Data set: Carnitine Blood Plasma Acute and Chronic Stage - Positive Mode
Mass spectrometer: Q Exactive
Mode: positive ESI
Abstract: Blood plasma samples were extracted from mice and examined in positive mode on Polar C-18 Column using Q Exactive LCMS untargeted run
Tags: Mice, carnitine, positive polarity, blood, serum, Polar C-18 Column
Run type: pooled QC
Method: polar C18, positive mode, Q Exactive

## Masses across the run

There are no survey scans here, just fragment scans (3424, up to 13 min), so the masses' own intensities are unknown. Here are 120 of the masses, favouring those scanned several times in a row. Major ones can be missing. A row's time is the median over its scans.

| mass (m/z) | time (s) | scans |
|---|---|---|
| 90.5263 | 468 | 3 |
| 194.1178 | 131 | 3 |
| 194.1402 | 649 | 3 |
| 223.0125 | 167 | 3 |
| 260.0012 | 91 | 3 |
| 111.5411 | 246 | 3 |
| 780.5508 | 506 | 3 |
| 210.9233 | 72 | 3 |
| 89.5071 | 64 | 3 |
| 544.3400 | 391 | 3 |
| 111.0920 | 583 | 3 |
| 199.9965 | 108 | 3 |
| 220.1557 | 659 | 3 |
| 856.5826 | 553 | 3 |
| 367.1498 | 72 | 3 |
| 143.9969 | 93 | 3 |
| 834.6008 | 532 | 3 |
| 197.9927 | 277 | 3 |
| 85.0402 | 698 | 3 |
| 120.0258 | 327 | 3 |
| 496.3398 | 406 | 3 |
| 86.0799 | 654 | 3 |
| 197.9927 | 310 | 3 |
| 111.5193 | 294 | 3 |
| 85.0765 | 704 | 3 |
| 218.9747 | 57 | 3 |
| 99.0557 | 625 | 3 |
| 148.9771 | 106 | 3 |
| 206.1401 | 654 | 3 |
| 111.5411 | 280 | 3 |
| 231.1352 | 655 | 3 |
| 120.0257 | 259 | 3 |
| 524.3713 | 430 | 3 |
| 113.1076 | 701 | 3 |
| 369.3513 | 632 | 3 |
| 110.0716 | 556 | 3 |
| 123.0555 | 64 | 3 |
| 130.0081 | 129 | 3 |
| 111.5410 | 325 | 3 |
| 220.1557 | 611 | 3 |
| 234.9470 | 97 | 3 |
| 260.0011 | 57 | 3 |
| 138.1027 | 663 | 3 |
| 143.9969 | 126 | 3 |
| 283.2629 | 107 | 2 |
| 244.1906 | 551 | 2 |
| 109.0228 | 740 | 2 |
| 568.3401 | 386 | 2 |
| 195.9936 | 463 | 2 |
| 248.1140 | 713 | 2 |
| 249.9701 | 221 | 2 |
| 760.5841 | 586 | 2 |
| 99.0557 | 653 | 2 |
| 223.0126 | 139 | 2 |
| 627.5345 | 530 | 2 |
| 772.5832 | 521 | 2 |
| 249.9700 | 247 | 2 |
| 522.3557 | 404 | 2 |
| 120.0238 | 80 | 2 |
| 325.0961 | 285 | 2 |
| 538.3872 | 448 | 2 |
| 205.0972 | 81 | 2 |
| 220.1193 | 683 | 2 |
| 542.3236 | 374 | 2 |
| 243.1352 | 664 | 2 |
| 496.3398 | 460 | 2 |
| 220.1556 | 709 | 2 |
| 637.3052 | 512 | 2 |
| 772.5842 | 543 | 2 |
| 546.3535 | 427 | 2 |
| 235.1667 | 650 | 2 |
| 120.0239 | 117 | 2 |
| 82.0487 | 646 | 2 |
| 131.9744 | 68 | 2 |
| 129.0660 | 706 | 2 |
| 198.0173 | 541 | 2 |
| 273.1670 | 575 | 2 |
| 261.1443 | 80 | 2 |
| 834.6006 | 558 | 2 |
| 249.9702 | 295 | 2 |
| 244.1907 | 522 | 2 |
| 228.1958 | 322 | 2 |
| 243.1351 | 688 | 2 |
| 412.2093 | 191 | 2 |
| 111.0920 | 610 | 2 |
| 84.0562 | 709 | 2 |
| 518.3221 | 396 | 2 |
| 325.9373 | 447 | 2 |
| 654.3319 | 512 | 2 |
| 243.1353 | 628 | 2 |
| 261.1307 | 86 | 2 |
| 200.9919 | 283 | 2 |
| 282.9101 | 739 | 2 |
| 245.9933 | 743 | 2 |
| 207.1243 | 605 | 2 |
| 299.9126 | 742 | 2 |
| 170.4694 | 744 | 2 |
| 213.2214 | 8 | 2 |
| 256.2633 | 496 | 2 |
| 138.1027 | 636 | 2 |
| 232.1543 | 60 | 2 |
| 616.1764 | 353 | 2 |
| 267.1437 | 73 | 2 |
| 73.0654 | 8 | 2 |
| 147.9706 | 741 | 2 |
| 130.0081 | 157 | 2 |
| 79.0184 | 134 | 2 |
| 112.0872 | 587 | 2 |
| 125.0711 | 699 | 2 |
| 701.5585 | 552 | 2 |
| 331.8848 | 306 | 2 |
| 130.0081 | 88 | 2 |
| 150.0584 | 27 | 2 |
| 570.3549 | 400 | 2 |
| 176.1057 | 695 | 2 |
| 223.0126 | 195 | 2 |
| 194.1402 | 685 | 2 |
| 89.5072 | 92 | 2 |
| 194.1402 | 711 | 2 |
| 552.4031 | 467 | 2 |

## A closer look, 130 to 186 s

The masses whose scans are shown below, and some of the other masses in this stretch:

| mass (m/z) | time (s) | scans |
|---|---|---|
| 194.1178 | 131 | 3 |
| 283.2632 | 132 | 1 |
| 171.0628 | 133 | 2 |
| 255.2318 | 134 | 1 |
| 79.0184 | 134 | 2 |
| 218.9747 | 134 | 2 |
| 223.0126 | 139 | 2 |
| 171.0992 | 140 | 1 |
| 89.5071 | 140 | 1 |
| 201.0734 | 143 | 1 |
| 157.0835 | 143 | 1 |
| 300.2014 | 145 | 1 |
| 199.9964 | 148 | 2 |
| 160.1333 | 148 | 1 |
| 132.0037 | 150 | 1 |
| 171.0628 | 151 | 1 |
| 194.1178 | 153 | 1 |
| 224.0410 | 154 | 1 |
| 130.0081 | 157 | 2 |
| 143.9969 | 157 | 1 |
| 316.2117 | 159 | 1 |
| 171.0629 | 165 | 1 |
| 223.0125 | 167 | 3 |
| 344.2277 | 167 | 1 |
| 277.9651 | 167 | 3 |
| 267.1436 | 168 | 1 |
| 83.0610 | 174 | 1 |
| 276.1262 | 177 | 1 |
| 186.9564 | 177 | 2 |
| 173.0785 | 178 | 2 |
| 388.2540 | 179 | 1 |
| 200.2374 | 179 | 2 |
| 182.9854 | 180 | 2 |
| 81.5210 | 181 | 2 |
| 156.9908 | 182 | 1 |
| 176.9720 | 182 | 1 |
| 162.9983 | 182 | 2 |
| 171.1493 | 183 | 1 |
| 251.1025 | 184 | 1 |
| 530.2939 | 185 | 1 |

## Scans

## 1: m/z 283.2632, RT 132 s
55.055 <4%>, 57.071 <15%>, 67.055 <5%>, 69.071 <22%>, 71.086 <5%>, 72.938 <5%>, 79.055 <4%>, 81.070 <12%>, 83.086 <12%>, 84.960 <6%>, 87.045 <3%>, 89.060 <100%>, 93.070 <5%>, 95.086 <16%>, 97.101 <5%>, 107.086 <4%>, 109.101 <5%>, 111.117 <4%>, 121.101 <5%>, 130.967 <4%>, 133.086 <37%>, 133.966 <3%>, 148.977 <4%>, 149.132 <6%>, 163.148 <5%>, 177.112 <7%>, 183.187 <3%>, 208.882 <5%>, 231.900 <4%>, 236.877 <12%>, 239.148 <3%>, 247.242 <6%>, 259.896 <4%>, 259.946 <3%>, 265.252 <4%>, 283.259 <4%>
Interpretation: Ion formula C18H35O2+; adduct and structure open. Estimated probability 1.00.
Peak assignments: m/z 265.252 C18H33O+ loss of H2O | m/z 247.242 C18H31+ loss of 2 H2O | m/z 149.132 C11H17+ | m/z 121.101 C9H13+ | m/z 111.117 C8H15+ | m/z 109.101 C8H13+ | m/z 107.086 C8H11+ | m/z 97.101 C7H13+ | m/z 95.086 C7H11+ | m/z 93.070 C7H9+ | m/z 83.086 C6H11+ | m/z 81.070 C6H9+ | m/z 71.086 C5H11+ | m/z 69.071 C5H9+ | m/z 67.055 C5H7+ | m/z 57.071 C4H9+

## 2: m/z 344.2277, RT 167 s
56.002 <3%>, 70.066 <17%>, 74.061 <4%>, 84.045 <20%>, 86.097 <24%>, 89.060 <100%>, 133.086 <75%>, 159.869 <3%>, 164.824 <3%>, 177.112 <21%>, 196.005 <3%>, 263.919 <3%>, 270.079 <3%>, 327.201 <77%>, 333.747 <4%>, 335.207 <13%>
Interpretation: Ion formula C14H34NO8+; adduct and structure open. Estimated probability 1.00.
Peak assignments: m/z 327.201 C14H31O8+ loss of NH3 | m/z 177.112 C8H17O4+ | m/z 133.086 C6H13O3+ | m/z 89.060 C4H9O2+

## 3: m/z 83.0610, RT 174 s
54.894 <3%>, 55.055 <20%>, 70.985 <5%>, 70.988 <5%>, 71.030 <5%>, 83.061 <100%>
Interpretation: Tentative composition C4H7N2+.

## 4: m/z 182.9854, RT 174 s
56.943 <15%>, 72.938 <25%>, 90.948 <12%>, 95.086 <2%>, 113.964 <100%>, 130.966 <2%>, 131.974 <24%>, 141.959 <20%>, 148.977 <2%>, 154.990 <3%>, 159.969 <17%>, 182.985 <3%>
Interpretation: Reads as inorganic or metal-containing ion. Estimated probability 0.80.

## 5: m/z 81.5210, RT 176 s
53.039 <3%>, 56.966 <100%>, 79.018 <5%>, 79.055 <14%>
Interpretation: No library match. No formula scored well.

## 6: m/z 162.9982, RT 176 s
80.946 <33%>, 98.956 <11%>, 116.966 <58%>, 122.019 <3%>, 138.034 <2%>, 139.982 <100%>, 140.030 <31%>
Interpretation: Reads as inorganic or metal-containing ion. Estimated probability 0.80.

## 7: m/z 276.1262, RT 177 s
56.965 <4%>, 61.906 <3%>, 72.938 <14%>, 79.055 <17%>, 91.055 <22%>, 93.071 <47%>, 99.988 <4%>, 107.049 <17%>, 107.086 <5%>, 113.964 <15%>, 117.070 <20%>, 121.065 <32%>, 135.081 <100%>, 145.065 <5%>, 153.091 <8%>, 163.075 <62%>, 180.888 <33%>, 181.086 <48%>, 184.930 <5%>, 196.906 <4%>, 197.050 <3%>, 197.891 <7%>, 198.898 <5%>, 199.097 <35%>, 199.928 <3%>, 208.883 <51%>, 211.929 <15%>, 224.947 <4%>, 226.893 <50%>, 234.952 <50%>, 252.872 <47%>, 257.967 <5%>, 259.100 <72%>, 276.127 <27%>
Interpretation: Likely formula C12H18O4S ([M+NH4]+, ion C12H22NO4S+). Estimated probability 0.84.
Peak assignments: m/z 276.127 precursor | m/z 259.100 C12H19O4S+ loss of NH3 | m/z 199.097 C10H15O4+ loss of C2H7NS | m/z 181.086 C10H13O3+ | m/z 163.075 C10H11O2+ | m/z 153.091 C9H13O2+ | m/z 145.065 C10H9O+ | m/z 135.081 C9H11O+ | m/z 121.065 C8H9O+ | m/z 117.070 C9H9+ | m/z 107.086 C8H11+ | m/z 107.049 C7H7O+ | m/z 93.071 C7H9+ | m/z 91.055 C7H7+ | m/z 79.055 C6H7+

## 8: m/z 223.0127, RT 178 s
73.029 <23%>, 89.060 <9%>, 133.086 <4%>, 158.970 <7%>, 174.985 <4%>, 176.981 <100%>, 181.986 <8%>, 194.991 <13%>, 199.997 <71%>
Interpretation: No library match. No formula scored well. Fragments with one fitting formula: 73.029 C3H5O2+.

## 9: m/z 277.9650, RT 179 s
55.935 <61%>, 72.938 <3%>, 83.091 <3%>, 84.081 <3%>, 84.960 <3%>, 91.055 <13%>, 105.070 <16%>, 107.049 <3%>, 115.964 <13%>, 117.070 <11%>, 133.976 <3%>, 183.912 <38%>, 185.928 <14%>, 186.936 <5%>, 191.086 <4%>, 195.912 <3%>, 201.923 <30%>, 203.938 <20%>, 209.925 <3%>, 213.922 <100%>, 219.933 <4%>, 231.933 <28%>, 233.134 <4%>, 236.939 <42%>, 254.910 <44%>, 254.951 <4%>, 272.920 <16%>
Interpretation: Reads as inorganic or metal-containing ion. Estimated probability 0.80.

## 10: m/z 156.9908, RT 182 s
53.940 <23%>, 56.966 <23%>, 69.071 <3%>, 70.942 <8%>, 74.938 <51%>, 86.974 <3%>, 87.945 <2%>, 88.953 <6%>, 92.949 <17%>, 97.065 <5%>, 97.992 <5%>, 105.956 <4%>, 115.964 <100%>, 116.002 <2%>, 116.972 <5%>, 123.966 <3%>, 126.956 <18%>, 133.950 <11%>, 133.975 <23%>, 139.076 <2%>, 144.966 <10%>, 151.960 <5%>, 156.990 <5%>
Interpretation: Reads as inorganic or metal-containing ion. Estimated probability 0.80.

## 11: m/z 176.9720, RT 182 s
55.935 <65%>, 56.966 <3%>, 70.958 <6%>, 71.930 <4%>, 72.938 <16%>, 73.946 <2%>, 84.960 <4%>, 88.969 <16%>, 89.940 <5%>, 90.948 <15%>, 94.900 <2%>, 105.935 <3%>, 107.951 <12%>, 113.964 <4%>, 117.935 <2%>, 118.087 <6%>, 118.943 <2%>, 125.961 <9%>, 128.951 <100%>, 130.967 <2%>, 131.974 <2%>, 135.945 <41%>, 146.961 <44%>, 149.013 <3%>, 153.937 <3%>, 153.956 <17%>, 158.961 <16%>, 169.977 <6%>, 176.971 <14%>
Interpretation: Reads as inorganic or metal-containing ion. Estimated probability 0.80.

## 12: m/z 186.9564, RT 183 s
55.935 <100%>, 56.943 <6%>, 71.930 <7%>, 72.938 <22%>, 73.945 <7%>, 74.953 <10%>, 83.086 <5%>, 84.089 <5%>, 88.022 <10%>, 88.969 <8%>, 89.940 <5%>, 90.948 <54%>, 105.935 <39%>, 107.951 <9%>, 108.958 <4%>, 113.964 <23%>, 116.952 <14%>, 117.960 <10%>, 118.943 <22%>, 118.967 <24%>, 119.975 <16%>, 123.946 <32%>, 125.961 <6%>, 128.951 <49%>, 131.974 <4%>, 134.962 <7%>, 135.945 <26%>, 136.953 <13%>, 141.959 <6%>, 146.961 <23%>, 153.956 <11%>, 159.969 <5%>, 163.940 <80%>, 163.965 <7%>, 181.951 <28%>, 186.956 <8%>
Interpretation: Reads as inorganic or metal-containing ion. Estimated probability 0.80.

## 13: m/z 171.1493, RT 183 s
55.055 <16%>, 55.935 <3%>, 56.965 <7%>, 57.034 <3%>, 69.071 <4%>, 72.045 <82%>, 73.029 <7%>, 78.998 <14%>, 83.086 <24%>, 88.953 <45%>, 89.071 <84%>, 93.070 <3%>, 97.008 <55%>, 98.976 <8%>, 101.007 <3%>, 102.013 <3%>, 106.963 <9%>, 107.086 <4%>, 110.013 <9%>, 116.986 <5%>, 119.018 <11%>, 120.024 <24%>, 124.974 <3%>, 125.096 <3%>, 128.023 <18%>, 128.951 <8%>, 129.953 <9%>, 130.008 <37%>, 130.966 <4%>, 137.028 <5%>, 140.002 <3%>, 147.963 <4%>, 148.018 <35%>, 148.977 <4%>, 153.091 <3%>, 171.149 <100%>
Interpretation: [M+H]+ of C9H18N2O; best candidate, uncertain: 3-Cyclohexyl-1,1-dimethylurea, CN(C)C(=O)NC1CCCCC1.

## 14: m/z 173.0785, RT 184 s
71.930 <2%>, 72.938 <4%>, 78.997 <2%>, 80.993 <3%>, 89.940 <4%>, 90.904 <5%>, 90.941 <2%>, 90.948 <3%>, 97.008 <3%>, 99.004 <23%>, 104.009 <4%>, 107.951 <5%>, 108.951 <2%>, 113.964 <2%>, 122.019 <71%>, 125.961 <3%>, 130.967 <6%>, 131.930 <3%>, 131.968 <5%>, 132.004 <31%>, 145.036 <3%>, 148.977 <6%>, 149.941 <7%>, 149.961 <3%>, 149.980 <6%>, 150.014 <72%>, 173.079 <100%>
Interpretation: Ion formula C6H14NaO4+; adduct and structure open. This ion alone may not settle the call. Some main peaks are unassigned, so the spectrum may be mixed.

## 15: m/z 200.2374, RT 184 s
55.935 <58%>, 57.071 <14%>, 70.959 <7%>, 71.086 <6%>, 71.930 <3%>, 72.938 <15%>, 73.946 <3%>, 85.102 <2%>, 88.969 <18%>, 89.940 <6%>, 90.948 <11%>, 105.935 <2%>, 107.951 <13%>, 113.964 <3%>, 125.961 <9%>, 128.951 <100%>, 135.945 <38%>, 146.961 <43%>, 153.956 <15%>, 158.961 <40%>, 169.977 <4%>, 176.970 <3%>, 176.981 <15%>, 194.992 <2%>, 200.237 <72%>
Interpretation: Tentative composition C13H30N+. The call may need more than this one scan. Some main peaks are unassigned, so the spectrum may be mixed.

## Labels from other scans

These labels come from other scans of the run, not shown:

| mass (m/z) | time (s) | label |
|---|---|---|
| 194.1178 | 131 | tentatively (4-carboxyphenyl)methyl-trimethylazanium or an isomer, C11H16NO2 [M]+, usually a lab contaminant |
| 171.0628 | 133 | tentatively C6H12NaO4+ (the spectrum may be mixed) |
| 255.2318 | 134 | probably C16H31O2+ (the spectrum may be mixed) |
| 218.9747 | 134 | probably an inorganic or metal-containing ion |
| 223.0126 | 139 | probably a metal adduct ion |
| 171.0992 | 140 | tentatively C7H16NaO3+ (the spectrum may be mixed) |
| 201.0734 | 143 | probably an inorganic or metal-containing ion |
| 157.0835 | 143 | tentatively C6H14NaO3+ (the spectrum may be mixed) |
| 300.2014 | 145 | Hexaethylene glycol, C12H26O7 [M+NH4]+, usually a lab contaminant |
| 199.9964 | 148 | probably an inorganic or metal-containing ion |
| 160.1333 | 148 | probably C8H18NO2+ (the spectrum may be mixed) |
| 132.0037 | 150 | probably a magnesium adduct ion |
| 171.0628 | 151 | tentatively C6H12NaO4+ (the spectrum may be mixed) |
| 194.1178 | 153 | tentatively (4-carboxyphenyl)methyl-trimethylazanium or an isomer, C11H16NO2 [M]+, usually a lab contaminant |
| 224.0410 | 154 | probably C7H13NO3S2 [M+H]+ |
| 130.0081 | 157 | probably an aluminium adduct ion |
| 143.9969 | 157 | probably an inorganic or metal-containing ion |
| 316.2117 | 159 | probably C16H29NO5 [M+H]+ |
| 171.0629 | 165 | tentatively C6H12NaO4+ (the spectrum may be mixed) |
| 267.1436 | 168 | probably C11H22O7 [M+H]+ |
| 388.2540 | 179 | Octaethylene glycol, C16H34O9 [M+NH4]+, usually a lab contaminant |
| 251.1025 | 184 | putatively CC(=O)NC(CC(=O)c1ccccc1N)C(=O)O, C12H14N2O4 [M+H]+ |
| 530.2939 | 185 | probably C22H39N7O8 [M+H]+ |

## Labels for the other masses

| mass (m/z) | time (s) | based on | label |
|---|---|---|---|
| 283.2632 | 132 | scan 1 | C18H35O2+ |
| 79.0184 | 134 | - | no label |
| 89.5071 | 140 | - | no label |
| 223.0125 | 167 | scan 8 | no label |
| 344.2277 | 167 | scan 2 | C14H34NO8+ |
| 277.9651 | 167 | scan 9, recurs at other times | probably an inorganic or metal-containing ion (perhaps background, or a peak's tail) |
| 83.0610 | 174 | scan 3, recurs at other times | tentatively C4H7N2+ (perhaps background, or a peak's tail) |
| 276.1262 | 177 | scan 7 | probably C12H18O4S [M+NH4]+ |
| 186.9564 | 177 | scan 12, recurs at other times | probably an inorganic or metal-containing ion (perhaps background, or a peak's tail) |
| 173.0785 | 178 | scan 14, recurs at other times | probably C6H14NaO4+ (the spectrum may be mixed) (perhaps background, or a peak's tail) |
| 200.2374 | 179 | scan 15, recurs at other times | tentatively C13H30N+ (the spectrum may be mixed) (perhaps background, or a peak's tail) |
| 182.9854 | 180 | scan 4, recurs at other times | probably an inorganic or metal-containing ion (perhaps background, or a peak's tail) |
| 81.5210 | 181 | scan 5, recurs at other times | no label (perhaps background, or a peak's tail) |
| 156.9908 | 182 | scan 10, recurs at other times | probably an inorganic or metal-containing ion (perhaps background, or a peak's tail) |
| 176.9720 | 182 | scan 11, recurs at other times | probably an inorganic or metal-containing ion (perhaps background, or a peak's tail) |
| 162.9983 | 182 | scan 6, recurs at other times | probably an inorganic or metal-containing ion (perhaps background, or a peak's tail) |
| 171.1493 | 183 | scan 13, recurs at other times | tentatively 3-Cyclohexyl-1,1-dimethylurea, C9H18N2O [M+H]+ (perhaps background, or a peak's tail) |